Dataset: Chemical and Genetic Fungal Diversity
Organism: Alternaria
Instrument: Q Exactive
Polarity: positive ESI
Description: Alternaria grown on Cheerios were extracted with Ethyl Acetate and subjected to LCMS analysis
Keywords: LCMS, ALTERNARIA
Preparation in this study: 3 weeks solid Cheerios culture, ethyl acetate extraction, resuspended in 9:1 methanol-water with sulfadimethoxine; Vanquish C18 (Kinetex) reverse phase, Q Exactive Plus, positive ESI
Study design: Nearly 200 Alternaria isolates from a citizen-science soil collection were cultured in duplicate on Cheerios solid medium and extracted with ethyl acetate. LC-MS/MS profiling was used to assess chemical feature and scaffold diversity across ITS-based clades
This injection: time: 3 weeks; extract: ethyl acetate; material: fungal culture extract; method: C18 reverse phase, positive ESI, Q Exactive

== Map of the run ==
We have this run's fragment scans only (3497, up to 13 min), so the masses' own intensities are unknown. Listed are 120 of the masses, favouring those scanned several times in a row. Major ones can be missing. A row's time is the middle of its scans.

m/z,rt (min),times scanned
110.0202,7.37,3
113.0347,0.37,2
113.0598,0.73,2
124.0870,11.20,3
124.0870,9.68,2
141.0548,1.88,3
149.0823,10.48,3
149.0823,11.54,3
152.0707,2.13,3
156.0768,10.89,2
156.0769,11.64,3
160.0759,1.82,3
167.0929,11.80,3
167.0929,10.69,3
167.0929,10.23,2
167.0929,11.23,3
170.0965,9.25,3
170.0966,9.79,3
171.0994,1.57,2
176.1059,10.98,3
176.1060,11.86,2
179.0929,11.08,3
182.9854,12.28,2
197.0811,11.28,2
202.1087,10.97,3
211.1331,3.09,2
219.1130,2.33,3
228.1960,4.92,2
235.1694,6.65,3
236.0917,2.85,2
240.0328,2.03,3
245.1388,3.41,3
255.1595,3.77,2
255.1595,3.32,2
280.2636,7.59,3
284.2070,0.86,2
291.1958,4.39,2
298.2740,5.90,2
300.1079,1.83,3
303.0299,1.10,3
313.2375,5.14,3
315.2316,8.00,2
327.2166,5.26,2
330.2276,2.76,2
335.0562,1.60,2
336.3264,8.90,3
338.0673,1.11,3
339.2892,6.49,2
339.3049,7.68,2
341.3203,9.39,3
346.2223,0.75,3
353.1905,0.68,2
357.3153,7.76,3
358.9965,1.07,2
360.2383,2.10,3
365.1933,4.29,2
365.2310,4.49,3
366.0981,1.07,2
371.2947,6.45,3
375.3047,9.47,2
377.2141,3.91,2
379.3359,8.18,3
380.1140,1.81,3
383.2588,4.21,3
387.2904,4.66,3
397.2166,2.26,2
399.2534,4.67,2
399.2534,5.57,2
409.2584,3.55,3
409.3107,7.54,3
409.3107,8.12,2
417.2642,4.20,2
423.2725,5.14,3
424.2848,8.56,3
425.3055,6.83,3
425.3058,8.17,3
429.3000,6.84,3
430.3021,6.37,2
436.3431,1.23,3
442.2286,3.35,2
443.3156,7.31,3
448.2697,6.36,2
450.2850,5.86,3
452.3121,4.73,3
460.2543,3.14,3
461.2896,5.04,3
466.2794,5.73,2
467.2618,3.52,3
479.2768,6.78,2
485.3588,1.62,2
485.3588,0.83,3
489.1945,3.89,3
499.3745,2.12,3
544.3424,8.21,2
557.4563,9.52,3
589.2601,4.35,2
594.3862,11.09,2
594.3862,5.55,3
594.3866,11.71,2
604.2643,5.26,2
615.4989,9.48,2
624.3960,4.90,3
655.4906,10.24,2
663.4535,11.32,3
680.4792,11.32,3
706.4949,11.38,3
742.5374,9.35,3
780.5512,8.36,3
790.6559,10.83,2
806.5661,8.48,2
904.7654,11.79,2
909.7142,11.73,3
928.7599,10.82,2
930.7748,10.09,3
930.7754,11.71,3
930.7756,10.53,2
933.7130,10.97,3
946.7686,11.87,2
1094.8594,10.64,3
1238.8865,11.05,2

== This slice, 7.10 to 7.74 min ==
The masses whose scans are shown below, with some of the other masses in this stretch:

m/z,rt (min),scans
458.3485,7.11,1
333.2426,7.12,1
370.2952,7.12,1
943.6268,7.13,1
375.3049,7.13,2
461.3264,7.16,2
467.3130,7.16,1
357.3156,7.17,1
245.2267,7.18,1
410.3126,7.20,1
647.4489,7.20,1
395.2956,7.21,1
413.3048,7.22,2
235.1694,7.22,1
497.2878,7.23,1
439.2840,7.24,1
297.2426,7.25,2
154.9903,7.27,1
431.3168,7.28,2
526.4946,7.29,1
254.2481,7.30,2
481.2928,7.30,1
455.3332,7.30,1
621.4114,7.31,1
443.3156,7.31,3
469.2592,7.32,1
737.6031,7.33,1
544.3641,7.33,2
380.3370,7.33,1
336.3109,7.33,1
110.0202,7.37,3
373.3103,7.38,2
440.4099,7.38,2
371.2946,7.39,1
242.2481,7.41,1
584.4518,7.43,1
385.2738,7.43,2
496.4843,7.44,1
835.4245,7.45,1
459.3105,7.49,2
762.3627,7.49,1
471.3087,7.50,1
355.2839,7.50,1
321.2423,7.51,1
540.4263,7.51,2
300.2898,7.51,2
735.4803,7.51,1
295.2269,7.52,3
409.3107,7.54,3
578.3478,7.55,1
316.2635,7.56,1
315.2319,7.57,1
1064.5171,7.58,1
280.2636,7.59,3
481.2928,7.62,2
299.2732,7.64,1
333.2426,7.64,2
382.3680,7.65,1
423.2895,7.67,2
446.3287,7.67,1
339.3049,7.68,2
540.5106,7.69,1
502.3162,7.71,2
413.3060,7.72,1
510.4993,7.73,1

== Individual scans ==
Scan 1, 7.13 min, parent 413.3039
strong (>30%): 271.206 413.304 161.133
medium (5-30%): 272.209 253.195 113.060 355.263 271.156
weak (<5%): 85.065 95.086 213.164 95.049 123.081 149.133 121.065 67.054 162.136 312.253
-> Tentative composition C25H42NaO3+. This ion alone may not settle the call. Confidence 0.78.
Fragment ions:
85.065 = C5H9O+
113.060 = C6H9O2+
161.133 = C12H17+
271.206 = C19H27O+
413.304 = C25H42NaO3+ precursor

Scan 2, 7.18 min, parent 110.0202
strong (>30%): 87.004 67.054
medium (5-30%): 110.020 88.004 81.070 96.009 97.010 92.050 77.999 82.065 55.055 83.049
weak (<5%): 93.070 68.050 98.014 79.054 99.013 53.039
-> Likely inorganic or metal-containing ion. A better scan would help confirm this. Confidence 0.89.

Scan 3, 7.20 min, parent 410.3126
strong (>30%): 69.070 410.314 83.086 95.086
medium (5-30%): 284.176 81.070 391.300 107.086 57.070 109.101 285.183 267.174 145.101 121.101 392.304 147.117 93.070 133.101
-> Tentative composition C28H41O2+. What was isolated is the M+1 isotope of that ion. Confidence 0.53.

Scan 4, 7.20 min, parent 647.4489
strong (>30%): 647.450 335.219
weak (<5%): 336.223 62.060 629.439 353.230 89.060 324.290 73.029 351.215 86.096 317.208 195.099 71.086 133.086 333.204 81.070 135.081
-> Tentative composition C36H64NaO8+. A better scan would help confirm this. Confidence 0.81.
Fragment ions:
71.086 = C5H11+
73.029 = C3H5O2+
195.099 = C9H16NaO3+
317.208 = C18H30NaO3+
335.219 = C18H32NaO4+
351.215 = C18H32NaO5+
353.230 = C18H34NaO5+
629.439 = C36H62NaO7+
647.450 = C36H64NaO8+ precursor

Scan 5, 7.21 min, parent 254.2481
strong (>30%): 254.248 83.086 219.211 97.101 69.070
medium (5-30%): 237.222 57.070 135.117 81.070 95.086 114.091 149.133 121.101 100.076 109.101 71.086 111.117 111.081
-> Likely formula C16H31NO ([M+H]+, ion C16H32NO+). Confidence 0.75. Class: Fatty Acyls.
Fragment ions:
57.070 = C4H9+
69.070 = C5H9+
71.086 = C5H11+
81.070 = C6H9+
83.086 = C6H11+
95.086 = C7H11+
97.101 = C7H13+
100.076 = C5H10NO+
109.101 = C8H13+
111.081 = C7H11O+
111.117 = C8H15+
114.091 = C6H12NO+
135.117 = C10H15+
219.211 = C16H27+
237.222 = C16H29O+
254.248 = C16H32NO+ precursor

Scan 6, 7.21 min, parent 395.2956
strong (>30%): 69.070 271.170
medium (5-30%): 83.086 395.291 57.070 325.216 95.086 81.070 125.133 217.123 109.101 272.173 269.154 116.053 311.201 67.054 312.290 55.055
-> Tentative formulas, best first: C27H39O2+ 0.47. By mass alone: 125.133 C9H17+, 109.101 C8H13+, 95.086 C7H11+, 83.086 C6H11+, 81.070 C6H9+, 69.070 C5H9+, 67.054 C5H7+, 57.070 C4H9+, 55.055 C4H7+.

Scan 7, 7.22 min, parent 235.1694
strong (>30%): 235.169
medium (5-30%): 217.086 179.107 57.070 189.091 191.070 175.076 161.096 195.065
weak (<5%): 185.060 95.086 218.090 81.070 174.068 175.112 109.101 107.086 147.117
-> Likely formula C15H22O2 ([M+H]+, ion C15H23O2+).

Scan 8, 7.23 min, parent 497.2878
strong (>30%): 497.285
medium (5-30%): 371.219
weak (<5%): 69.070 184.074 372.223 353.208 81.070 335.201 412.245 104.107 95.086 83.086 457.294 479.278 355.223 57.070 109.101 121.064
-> Tentative composition C28H42NaO6+. Confidence 0.83.
Fragment ions:
57.070 = C4H9+
69.070 = C5H9+
81.070 = C6H9+
83.086 = C6H11+
95.086 = C7H11+
109.101 = C8H13+
121.064 = C8H9O+
353.208 = C21H30NaO3+
371.219 = C21H32NaO4+
479.278 = C28H40NaO5+
497.285 = C28H42NaO6+ precursor

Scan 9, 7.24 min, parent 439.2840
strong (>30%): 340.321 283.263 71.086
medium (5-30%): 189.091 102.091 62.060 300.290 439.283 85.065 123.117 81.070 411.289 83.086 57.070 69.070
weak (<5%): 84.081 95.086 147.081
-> Ion formula C28H39O4+; adduct and structure open. A better scan would help confirm this. Some main peaks are unassigned, so the spectrum may be mixed.

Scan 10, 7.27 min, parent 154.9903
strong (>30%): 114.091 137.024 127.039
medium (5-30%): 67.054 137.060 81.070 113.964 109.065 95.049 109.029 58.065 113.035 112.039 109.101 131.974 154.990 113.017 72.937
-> Likely iron adduct ion: FeC4H7N2O+. A better scan would help confirm this. Confidence 0.91.

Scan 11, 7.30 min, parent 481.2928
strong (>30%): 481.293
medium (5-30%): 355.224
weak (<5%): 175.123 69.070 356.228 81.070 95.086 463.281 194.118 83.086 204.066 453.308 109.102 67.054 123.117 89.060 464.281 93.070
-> Likely formula C28H42O5 ([M+Na]+, ion C28H42NaO5+). A better scan would help confirm this. Confidence 0.77.
Chance of each structure for C28H42O5 [M+Na]+:
Chaxine B, CC(C)C(C)C=CC(C)C1CCC2C(=CC(=O)OC3(C)CCC(O)CC3=O)C(=O)CCC21C 16%
other 84%
Fragment ions:
67.054 = C5H7+
69.070 = C5H9+
81.070 = C6H9+
83.086 = C6H11+
93.070 = C7H9+
95.086 = C7H11+
109.102 = C8H13+
355.224 = C21H32NaO3+
463.281 = C28H40NaO4+
481.293 = C28H42NaO5+ precursor

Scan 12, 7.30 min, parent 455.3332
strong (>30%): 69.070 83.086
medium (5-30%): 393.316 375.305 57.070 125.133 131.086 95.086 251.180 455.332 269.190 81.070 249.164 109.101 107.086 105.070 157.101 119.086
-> By mass alone: 157.101 C12H13+, 131.086 C10H11+, 125.133 C9H17+, 119.086 C9H11+, 109.101 C8H13+, 107.086 C8H11+, 105.070 C8H9+, 95.086 C7H11+, 83.086 C6H11+, 81.070 C6H9+, 69.070 C5H9+, 57.070 C4H9+.

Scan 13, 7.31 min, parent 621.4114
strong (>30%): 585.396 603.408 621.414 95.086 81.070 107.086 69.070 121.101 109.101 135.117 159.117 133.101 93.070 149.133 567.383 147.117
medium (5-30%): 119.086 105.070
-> By mass alone: 159.117 C12H15+, 149.133 C11H17+, 147.117 C11H15+, 135.117 C10H15+, 119.086 C9H11+, 109.101 C8H13+, 107.086 C8H11+, 105.070 C8H9+, 95.086 C7H11+, 93.070 C7H9+, 81.070 C6H9+, 69.070 C5H9+.

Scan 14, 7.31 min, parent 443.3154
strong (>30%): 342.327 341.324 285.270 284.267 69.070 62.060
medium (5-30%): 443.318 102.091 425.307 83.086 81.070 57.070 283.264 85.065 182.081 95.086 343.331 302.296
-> Ion formula C28H43O4+; adduct and structure open. A better scan would help confirm this. Confidence 0.94.
Fragment ions:
57.070 = C4H9+
69.070 = C5H9+
81.070 = C6H9+
83.086 = C6H11+
85.065 = C5H9O+
95.086 = C7H11+
283.264 = C18H35O2+
302.296 = C22H38+•
342.327 = C25H42+•
425.307 = C28H41O3+
443.318 = C28H43O4+ precursor

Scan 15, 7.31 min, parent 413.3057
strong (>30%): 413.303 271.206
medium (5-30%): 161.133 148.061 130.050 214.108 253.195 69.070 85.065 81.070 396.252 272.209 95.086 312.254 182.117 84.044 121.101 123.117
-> By mass alone: 161.133 C12H17+, 148.061 C5H10NO4+, 130.050 C5H8NO3+, 95.086 C7H11+, 85.065 C5H9O+, 84.044 C4H6NO+, 81.070 C6H9+, 69.070 C5H9+.

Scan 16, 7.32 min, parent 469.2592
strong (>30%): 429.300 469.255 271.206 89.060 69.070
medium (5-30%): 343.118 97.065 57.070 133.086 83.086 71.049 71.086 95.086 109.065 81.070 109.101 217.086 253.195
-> By mass alone: 109.101 C8H13+, 109.065 C7H9O+, 97.065 C6H9O+, 95.086 C7H11+, 89.060 C4H9O2+, 83.086 C6H11+, 81.070 C6H9+, 71.086 C5H11+, 71.049 C4H7O+, 69.070 C5H9+, 57.070 C4H9+.

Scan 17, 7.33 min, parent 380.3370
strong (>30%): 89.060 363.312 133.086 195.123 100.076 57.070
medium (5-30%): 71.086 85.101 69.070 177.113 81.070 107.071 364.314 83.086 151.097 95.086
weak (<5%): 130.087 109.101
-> Ion formula C20H46NO5+; adduct and structure open. Confidence 0.97. Class: Organooxygen compounds.
Fragment ions:
57.070 = C4H9+
69.070 = C5H9+
71.086 = C5H11+
81.070 = C6H9+
83.086 = C6H11+
85.101 = C6H13+
95.086 = C7H11+
107.071 = C4H11O3+
109.101 = C8H13+
151.097 = C6H15O4+
195.123 = C8H19O5+
363.312 = C20H43O5+

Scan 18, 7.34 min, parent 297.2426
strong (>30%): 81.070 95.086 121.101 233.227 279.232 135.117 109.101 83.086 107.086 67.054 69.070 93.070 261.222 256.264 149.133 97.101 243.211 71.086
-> Ion formula C18H33O3+; adduct and structure open. Confidence 1.00.
Fragment ions:
67.054 = C5H7+
69.070 = C5H9+
71.086 = C5H11+
81.070 = C6H9+
83.086 = C6H11+
93.070 = C7H9+
95.086 = C7H11+
97.101 = C7H13+
107.086 = C8H11+
109.101 = C8H13+
135.117 = C10H15+
149.133 = C11H17+
233.227 = C17H29+
243.211 = C18H27+
261.222 = C18H29O+
279.232 = C18H31O2+

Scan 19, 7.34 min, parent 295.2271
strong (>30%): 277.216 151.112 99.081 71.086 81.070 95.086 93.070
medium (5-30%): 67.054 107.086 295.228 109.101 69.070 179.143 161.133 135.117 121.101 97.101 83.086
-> Tentatively the lipid FA 18:3;O (C18H30O3, [M+H]+). Confidence 0.55.
Fragment ions:
67.054 = C5H7+
69.070 = C5H9+
71.086 = C5H11+
81.070 = C6H9+
83.086 = C6H11+
93.070 = C7H9+
95.086 = C7H11+
97.101 = C7H13+
99.081 = C6H11O+
107.086 = C8H11+
109.101 = C8H13+
135.117 = C10H15+
151.112 = C10H15O+
161.133 = C12H17+
179.143 = C12H19O+
277.216 = C18H29O2+
295.228 = C18H31O3+ precursor

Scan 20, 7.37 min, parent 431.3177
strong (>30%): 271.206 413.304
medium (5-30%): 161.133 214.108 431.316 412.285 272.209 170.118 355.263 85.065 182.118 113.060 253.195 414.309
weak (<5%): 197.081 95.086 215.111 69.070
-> Tentative composition C27H43O4+. A better scan would help confirm this. Confidence 0.59.
Fragment ions:
69.070 = C5H9+
85.065 = C5H9O+
95.086 = C7H11+
113.060 = C6H9O2+
161.133 = C12H17+
197.081 = C10H13O4+
253.195 = C19H25+
271.206 = C19H27O+
355.263 = C24H35O2+
413.304 = C27H41O3+
431.316 = C27H43O4+ precursor

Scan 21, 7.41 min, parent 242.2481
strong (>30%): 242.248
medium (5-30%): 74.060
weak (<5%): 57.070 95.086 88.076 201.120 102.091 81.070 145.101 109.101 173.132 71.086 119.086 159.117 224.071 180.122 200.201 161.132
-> Likely formula C15H31NO ([M+H]+, ion C15H32NO+). Confidence 0.82.
Chance of each structure for C15H31NO [M+H]+:
Pentadecanamide, CCCCCCCCCCCCCCC(N)=O 21%
other 79%
Fragment ions:
57.070 = C4H9+
71.086 = C5H11+
74.060 = C3H8NO+
81.070 = C6H9+
88.076 = C4H10NO+
95.086 = C7H11+
102.091 = C5H12NO+
109.101 = C8H13+
200.201 = C12H26NO+
242.248 = C15H32NO+ precursor

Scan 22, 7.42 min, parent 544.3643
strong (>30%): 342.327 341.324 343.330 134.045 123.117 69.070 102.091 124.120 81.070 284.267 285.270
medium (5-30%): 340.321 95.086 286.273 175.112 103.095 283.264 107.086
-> Likely formula C32H49NO6 ([M+H]+, ion C32H50NO6+). A better scan would help confirm this. Confidence 0.78.
Fragment ions:
69.070 = C5H9+
81.070 = C6H9+
95.086 = C7H11+
102.091 = C5H12NO+
107.086 = C8H11+
134.045 = C4H8NO4+
175.112 = C12H15O+
283.264 = C18H35O2+
340.321 = C21H42NO2+
342.327 = C25H42+•

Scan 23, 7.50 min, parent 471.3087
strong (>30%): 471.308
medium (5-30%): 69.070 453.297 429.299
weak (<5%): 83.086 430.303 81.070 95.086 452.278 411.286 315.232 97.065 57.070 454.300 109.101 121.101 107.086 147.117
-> Tentative composition C27H44NaO5+. Confidence 0.66.
Fragment ions:
57.070 = C4H9+
69.070 = C5H9+
81.070 = C6H9+
83.086 = C6H11+
95.086 = C7H11+
97.065 = C6H9O+
107.086 = C8H11+
109.101 = C8H13+
147.117 = C11H15+
315.232 = C21H31O2+
411.286 = C25H40NaO3+
453.297 = C27H42NaO4+
471.308 = C27H44NaO5+ precursor

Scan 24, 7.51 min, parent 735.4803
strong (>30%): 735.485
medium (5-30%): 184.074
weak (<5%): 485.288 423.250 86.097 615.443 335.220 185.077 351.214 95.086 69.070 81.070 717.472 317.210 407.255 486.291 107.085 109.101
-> By mass alone: 95.086 C7H11+, 86.097 C5H12N+.

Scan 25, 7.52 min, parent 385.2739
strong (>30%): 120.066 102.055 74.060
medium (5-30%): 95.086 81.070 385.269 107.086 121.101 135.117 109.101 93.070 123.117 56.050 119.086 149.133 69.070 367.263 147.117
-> Tentative composition C25H37O3+. Some main peaks are unassigned, so the spectrum may be mixed.

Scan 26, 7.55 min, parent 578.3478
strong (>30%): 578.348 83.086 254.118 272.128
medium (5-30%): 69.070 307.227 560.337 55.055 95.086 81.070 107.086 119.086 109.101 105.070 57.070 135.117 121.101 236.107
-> Tentative composition C35H48NO6+. Confidence 0.59.
Fragment ions:
55.055 = C4H7+
57.070 = C4H9+
69.070 = C5H9+
81.070 = C6H9+
83.086 = C6H11+
95.086 = C7H11+
105.070 = C8H9+
107.086 = C8H11+
109.101 = C8H13+
119.086 = C9H11+
135.117 = C10H15+
236.107 = C16H14NO+
254.118 = C16H16NO2+
272.128 = C16H18NO3+
307.227 = C19H31O3+
560.337 = C35H46NO5+
578.348 = C35H48NO6+ precursor

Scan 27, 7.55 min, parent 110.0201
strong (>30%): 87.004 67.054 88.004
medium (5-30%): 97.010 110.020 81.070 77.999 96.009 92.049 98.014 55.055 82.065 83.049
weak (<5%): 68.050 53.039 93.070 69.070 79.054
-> Likely inorganic or metal-containing ion. A better scan would help confirm this. Confidence 0.89.

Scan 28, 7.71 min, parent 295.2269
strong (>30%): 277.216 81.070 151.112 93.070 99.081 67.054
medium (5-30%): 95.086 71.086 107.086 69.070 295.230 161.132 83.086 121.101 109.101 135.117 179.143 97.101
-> Tentatively the lipid FA 18:3;O (C18H30O3, [M+H]+). Confidence 0.55.
Fragment ions:
67.054 = C5H7+
69.070 = C5H9+
71.086 = C5H11+
81.070 = C6H9+
83.086 = C6H11+
93.070 = C7H9+
95.086 = C7H11+
97.101 = C7H13+
99.081 = C6H11O+
107.086 = C8H11+
109.101 = C8H13+
135.117 = C10H15+
151.112 = C10H15O+
161.132 = C12H17+
179.143 = C12H19O+
277.216 = C18H29O2+
295.230 = C18H31O3+ precursor

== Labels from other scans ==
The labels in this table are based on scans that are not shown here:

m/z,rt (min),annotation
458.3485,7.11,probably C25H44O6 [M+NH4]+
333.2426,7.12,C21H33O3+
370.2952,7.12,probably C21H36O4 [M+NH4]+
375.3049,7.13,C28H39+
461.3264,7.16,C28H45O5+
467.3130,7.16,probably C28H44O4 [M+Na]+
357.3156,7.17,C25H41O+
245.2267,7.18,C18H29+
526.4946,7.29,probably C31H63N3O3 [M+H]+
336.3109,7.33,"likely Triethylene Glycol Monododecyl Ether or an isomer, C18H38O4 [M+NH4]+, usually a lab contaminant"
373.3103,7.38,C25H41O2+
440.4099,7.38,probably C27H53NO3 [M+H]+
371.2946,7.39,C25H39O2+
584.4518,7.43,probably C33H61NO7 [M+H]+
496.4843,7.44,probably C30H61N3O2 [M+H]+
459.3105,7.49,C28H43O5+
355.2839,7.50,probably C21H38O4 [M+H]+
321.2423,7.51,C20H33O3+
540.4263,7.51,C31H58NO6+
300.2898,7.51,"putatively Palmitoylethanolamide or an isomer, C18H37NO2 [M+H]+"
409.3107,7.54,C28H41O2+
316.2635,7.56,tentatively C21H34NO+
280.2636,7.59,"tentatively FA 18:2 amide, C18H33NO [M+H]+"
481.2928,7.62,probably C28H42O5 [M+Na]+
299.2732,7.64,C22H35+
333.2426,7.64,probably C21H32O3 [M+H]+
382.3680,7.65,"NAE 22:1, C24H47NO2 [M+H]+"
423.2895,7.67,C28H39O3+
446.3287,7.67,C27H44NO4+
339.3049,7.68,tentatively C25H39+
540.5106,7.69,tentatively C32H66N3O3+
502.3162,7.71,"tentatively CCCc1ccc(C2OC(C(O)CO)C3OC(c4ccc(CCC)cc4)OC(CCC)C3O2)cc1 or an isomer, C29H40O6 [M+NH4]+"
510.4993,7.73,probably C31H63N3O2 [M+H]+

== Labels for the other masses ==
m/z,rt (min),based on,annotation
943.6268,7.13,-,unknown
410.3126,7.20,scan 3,perhaps an isotope peak of C28H41O2+
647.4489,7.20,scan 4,tentatively C36H64NaO8+
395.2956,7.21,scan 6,unknown
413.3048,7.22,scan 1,tentatively C25H42NaO3+
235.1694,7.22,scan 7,probably C15H22O2 [M+H]+
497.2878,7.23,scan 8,tentatively C28H42NaO6+
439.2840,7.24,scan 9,probably C28H39O4+ (the spectrum may be mixed)
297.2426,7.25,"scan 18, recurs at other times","C18H33O3+ (perhaps background, or a peak's tail)"
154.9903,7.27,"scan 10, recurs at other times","probably an iron adduct ion (perhaps background, or a peak's tail)"
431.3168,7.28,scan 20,tentatively C27H43O4+
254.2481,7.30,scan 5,probably C16H31NO [M+H]+
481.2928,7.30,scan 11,probably C28H42O5 [M+Na]+
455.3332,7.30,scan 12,unknown
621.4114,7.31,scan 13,unknown
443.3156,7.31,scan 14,probably C28H43O4+
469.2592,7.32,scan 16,unknown
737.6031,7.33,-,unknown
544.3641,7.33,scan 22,probably C32H49NO6 [M+H]+
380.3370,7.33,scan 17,C20H46NO5+
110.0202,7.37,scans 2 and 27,probably an inorganic or metal-containing ion
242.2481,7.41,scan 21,probably C15H31NO [M+H]+
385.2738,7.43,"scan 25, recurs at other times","tentatively C25H37O3+ (the spectrum may be mixed) (perhaps background, or a peak's tail)"
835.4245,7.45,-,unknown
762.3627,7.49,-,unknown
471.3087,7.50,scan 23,tentatively C27H44NaO5+
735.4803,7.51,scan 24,unknown
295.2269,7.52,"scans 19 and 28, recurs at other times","tentatively FA 18:3;O, C18H30O3 [M+H]+ (perhaps background, or a peak's tail)"
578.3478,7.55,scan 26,tentatively C35H48NO6+
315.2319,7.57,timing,probably [M+H-H2O]+ of the molecule that gives 333.2426 (C21H32O3)
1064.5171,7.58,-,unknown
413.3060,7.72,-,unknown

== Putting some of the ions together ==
- At 7.64 min, 2 masses probably come from one molecule, C21H32O3: 333.2426 [M+H]+ and 315.2319 [M+H-H2O]+.